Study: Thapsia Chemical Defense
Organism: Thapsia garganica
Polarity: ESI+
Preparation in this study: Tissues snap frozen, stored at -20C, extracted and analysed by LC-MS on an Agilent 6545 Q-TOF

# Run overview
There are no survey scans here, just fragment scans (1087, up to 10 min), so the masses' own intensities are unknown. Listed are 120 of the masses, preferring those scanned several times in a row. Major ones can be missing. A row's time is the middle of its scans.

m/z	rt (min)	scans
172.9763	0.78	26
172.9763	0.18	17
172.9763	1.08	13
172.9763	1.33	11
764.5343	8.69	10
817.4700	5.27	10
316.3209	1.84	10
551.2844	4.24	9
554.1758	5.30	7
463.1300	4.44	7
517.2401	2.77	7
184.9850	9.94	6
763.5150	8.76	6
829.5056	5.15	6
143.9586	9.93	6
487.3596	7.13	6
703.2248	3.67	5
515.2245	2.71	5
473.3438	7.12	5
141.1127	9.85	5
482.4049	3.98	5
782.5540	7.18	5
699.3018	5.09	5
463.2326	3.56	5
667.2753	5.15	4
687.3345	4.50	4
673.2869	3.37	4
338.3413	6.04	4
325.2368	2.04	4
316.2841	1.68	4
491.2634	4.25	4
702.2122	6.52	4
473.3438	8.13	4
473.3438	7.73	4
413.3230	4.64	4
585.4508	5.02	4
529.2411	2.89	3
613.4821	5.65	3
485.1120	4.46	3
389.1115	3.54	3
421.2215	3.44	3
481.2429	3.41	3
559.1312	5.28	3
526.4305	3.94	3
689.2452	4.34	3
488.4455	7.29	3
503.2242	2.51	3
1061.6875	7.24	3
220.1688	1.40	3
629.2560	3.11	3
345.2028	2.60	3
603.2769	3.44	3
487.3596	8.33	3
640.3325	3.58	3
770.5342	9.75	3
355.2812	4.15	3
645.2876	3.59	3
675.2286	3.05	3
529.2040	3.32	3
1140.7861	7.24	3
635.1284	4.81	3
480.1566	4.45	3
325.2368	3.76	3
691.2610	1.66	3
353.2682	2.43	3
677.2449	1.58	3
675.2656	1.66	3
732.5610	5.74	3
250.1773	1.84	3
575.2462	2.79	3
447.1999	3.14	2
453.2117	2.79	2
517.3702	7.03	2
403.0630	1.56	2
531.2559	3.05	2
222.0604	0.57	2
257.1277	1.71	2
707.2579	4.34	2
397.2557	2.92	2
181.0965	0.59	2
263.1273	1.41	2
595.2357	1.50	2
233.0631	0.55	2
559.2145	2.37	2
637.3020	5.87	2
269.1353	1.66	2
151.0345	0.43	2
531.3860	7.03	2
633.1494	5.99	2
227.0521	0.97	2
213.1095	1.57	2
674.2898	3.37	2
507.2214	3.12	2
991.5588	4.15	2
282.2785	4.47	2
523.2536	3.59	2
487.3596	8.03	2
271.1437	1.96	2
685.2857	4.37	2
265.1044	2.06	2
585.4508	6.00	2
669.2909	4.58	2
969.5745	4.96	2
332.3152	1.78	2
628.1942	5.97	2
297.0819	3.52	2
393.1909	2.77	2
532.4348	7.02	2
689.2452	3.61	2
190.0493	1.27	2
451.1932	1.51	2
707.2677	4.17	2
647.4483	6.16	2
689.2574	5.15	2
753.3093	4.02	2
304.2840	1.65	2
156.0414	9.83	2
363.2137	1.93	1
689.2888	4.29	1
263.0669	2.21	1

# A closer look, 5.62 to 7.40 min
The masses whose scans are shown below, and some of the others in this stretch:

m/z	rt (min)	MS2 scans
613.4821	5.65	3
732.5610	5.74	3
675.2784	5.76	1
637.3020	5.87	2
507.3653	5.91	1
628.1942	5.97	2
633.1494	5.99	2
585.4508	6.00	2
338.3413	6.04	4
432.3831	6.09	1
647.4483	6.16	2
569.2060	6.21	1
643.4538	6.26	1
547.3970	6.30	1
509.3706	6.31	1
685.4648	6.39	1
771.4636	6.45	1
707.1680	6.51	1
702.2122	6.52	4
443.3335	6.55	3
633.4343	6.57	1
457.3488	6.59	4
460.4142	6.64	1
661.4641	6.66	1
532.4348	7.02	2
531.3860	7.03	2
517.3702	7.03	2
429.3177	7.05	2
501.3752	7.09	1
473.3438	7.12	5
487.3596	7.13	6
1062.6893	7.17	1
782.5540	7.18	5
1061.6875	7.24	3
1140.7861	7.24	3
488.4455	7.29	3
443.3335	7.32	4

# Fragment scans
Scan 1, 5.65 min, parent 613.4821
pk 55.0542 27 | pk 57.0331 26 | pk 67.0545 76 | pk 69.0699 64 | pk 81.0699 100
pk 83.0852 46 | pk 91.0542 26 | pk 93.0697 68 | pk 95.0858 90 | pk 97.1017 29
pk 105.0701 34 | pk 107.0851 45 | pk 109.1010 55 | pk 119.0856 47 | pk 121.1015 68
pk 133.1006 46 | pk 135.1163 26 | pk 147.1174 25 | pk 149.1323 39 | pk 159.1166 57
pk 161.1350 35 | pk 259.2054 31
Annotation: Ion formula C39H65O5+; adduct and structure open.
Fragment ions: 259.2054 C18H27O+; 159.1166 C12H15+; 149.1323 C11H17+; 135.1163 C10H15+; 133.1006 C10H13+; 121.1015 C9H13+; 119.0856 C9H11+; 109.1010 C8H13+; 107.0851 C8H11+; 105.0701 C8H9+; 97.1017 C7H13+; 95.0858 C7H11+; 93.0697 C7H9+; 91.0542 C7H7+; 83.0852 C6H11+; 81.0699 C6H9+; 69.0699 C5H9+; 67.0545 C5H7+; 57.0331 C3H5O+; 55.0542 C4H7+

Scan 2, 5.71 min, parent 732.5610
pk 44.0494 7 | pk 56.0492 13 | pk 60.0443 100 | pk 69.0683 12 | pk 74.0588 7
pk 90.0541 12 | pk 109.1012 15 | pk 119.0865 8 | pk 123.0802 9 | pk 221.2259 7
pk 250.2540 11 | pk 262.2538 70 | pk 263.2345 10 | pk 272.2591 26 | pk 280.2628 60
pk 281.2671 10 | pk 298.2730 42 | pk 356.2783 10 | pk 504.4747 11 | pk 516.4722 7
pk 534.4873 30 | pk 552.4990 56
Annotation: C40H78NO10+; most likely C40H77NO10 as [M+H]+. No structure assigned. Likely class: Sphingolipids.
Fragment ions: 552.4990 C34H66NO4+; 534.4873 C34H64NO3+; 504.4747 C33H62NO2+; 356.2783 C20H38NO4+; 298.2730 C18H36NO2+; 280.2628 C18H34NO+; 263.2345 C18H31O+; 221.2259 C16H29+; 123.0802 C8H11O+; 109.1012 C8H13+; 90.0541 C3H8NO2+; 60.0443 C2H6NO+; 56.0492 C3H6N+; 44.0494 C2H6N+

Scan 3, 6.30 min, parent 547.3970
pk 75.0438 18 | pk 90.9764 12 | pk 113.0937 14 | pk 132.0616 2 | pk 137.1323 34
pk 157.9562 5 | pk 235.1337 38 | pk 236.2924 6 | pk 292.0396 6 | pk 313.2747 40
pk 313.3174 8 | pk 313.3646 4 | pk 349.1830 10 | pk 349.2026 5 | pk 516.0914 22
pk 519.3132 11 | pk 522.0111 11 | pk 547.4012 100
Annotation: Low-mass fragments fit 137.1323 C10H17+, 75.0438 C3H7O2+. No confident formula. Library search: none.

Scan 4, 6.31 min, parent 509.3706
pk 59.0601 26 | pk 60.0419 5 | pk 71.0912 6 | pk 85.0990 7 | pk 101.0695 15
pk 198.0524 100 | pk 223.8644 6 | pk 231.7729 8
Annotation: C30H50N2NaO3+; most likely C30H50N2O3 as [M+Na]+. No structure assigned. Another ion of the same compound would help confirm this.
Fragment ions: 198.0524 C10H9NNaO2+; 59.0601 C2H7N2+

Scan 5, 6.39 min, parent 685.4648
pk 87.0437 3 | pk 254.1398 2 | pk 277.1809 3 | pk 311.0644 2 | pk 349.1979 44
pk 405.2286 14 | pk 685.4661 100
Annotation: Low-mass fragments fit 87.0437 C4H7O2+. Formula candidates: C33H71N2O8P2+ 0.08. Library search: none.

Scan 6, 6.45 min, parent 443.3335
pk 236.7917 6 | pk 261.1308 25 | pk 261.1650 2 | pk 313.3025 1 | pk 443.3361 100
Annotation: No confident formula. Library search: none.

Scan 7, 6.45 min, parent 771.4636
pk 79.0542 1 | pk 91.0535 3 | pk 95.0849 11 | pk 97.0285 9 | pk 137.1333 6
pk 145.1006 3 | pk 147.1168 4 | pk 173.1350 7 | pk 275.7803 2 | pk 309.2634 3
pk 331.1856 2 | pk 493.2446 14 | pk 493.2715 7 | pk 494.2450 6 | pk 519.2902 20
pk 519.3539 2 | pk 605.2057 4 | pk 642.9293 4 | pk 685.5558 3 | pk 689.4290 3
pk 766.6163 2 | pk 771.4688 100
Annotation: Low-mass fragments fit 147.1168 C11H15+, 145.1006 C11H13+, 97.0285 C5H5O2+, 95.0849 C7H11+, 91.0535 C7H7+, 79.0542 C6H7+. No confident formula. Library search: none.

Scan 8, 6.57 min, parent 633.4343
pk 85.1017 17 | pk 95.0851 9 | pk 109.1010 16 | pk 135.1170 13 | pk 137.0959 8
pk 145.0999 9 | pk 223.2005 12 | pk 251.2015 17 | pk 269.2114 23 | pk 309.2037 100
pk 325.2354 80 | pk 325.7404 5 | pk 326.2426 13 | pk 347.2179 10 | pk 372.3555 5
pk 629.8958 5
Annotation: Tentative composition C35H62NaO8+. Another ion of the same compound would help confirm this.
Fragment ions: 347.2179 C19H32NaO4+; 269.2114 C16H29O3+; 145.0999 C11H13+; 137.0959 C9H13O+; 135.1170 C10H15+; 109.1010 C8H13+; 95.0851 C7H11+; 85.1017 C6H13+

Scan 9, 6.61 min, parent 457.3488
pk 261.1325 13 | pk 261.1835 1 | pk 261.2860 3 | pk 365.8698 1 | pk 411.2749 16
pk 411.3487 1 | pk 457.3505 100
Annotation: Tentative composition C24H50NaO6+. This scan alone may not settle the call.

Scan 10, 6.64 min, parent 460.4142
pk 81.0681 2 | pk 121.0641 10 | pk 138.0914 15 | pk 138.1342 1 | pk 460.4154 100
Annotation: [M+H]+ of C30H53NO2; a weak lead is N-Docosanoyltyramine, CCCCCCCCCCCCCCCCCCCCCC(=O)NCCc1ccc(O)cc1 or something close to it.
Fragment ions: 460.4154 C30H54NO2+ (precursor); 138.0914 C8H12NO+; 121.0641 C8H9O+

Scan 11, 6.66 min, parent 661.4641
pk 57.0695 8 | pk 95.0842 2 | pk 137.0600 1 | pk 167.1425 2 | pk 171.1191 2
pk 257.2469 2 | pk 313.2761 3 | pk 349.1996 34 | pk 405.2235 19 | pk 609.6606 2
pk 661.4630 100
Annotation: C37H66NaO8+; most likely C37H66O8 as [M+Na]+. No structure assigned.
Fragment ions: 661.4630 C37H66NaO8+ (precursor); 405.2235 C21H34NaO6+; 349.1996 C20H29O5+; 257.2469 C16H33O2+; 167.1425 C11H19O+; 137.0600 C8H9O2+; 95.0842 C7H11+; 57.0695 C4H9+
Structure candidates for C37H66O8 [M+Na]+, most likely first: CCCCCC(O)C=CC1C(O)CC(O)C1CC=CCC(=O)OCC(O)COC(=O)CCCCCCCCCCCCC(C)C 16%; CCCCCCCCCCCCCCCC(=O)OCC(O)COC(=O)CC=CCC1C(O)CC(O)C1C=CC(O)CCCCC 9%; CCCCCC(O)C=CC1C(O)CC(O)C1CC=CCC(=O)OC(CO)COC(=O)CCCCCCCCCCCCC(C)C 3%; CCCCCCCCCCCCCCCC(=O)OCC(CO)OC(=O)CC=CCC1C(O)CC(O)C1C=CC(O)CCCCC 3%; not listed 69%

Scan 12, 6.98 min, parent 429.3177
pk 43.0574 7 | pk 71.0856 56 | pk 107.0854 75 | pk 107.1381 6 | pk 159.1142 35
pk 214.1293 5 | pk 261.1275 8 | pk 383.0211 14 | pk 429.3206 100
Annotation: Low-mass fragments fit 107.0854 C8H11+, 71.0856 C5H11+. Formula candidates: C22H46NaO6+ 0.12. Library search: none.

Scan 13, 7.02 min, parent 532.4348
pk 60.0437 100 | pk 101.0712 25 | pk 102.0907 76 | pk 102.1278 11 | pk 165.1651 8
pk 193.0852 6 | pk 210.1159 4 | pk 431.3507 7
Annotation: Formula candidates: C33H58NO4+ 0.78. Assuming C33H58NO4+: fragment formulas: 431.3507 C28H47O3+, 193.0852 C11H13O3+, 102.1278 C6H16N+, 102.0907 C5H12NO+, 60.0437 C2H6NO+. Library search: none.

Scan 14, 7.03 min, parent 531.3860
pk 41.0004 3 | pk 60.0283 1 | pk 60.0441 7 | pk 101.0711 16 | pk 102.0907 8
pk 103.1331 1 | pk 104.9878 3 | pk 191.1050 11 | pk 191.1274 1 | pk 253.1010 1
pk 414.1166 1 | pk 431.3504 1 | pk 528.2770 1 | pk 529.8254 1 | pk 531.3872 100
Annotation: Tentative composition C27H56NaO8+. Another ion of the same compound would help confirm this.

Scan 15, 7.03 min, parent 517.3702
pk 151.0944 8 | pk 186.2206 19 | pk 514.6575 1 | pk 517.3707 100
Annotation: Ion formula C26H54NaO8+; adduct and structure open. Another ion of the same compound would help confirm this.

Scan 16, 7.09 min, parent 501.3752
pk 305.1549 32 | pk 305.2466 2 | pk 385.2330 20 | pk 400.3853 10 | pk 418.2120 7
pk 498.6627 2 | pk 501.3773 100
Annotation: [M+Na]+ of C26H54O7; a weak lead is 3,6,9,12,15,18-Hexaoxadotriacontan-1-ol, CCCCCCCCCCCCCCOCCOCCOCCOCCOCCOCCO or something close to it.

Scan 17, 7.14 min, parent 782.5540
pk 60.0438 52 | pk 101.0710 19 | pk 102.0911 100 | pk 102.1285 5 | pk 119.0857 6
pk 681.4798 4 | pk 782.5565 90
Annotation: Low-mass fragments fit 119.0857 C9H11+, 102.0911 C5H12NO+, 101.0710 C4H9N2O+, 60.0438 C2H6NO+. No confident formula. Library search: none.

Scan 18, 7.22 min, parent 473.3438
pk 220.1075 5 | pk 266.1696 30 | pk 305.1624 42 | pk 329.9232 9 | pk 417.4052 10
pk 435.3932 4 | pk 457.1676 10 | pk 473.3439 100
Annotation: Tentative composition C24H50NaO7+. This scan alone may not settle the call.

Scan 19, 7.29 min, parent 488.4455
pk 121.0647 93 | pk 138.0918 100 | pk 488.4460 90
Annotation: [M+H]+ of C32H57NO2; a weak lead is N-Tetracosanoyltyramine, CCCCCCCCCCCCCCCCCCCCCCCC(=O)NCCc1ccc(O)cc1 or something close to it. Likely class: Phenols. This scan alone may not settle the call.
Fragment ions: 488.4460 C32H58NO2+ (precursor); 138.0918 C8H12NO+; 121.0647 C8H9O+

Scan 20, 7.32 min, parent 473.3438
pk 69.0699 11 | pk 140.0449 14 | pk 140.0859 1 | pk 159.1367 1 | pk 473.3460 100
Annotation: Tentative composition C24H50NaO7+. This scan alone may not settle the call.

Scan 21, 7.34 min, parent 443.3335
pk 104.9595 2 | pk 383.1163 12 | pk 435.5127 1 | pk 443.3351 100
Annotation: Tentative composition C23H48NaO6+. This scan alone may not settle the call.

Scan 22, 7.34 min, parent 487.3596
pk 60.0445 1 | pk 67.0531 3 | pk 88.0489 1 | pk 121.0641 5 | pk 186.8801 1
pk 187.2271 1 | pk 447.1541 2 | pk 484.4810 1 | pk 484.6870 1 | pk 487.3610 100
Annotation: C25H52NaO7+; most likely C25H52O7 as [M+Na]+. No structure assigned. This scan alone may not settle the call.
Fragment ions: 487.3610 C25H52NaO7+ (precursor); 121.0641 C8H9O+; 67.0531 C5H7+
Structure candidates for C25H52O7 [M+Na]+, most likely first: CCCCCCCCCCCCCOCCOCCOCCOCCOCCOCCO 35%; CC(C)CCCCCCCCCCOCCOCCOCCOCCOCCOCCO 5%; not listed 60%

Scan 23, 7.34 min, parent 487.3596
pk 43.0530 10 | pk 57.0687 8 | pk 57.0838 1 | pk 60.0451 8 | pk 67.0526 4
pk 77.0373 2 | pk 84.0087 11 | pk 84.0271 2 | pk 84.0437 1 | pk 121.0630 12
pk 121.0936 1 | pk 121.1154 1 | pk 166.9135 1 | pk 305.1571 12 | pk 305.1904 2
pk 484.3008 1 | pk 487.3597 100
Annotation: Tentative composition C25H52NaO7+. This scan alone may not settle the call.

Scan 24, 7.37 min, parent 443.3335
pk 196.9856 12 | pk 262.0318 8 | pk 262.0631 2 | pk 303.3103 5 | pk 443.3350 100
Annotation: Tentative composition C23H48NaO6+. This scan alone may not settle the call.

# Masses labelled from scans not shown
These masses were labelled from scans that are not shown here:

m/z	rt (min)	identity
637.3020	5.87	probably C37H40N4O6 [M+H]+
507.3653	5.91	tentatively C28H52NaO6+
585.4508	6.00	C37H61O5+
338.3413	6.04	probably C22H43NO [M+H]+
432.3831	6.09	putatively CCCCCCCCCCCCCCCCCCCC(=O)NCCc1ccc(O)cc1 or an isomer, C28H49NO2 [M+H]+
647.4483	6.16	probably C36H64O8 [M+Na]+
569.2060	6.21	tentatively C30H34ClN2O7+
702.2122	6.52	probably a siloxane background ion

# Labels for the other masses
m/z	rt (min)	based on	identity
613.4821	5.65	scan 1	C39H65O5+
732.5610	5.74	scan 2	probably C40H77NO10 [M+H]+
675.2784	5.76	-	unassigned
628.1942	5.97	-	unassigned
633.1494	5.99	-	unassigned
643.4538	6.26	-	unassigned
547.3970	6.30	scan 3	unassigned
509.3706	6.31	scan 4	probably C30H50N2O3 [M+Na]+
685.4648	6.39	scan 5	unassigned
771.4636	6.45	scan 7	unassigned
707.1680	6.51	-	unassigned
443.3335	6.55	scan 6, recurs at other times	unassigned (perhaps background, or a peak's tail)
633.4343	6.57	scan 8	tentatively C35H62NaO8+
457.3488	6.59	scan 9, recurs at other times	tentatively C24H50NaO6+ (perhaps background, or a peak's tail)
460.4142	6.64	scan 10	tentatively N-Docosanoyltyramine or an isomer, C30H53NO2 [M+H]+
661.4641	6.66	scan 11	probably C37H66O8 [M+Na]+
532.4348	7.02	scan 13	unassigned
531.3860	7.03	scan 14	tentatively C27H56NaO8+
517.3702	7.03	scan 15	probably C26H54NaO8+
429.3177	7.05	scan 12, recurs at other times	unassigned (perhaps background, or a peak's tail)
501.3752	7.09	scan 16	tentatively 3,6,9,12,15,18-Hexaoxadotriacontan-1-ol or an isomer, C26H54O7 [M+Na]+, usually a lab contaminant
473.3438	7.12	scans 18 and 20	tentatively C24H50NaO7+
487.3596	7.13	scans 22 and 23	probably C25H52O7 [M+Na]+
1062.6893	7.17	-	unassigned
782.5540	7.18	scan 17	unassigned
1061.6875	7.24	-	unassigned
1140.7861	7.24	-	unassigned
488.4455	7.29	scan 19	tentatively N-Tetracosanoyltyramine or an isomer, C32H57NO2 [M+H]+
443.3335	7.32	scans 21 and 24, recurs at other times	tentatively C23H48NaO6+ (perhaps background, or a peak's tail)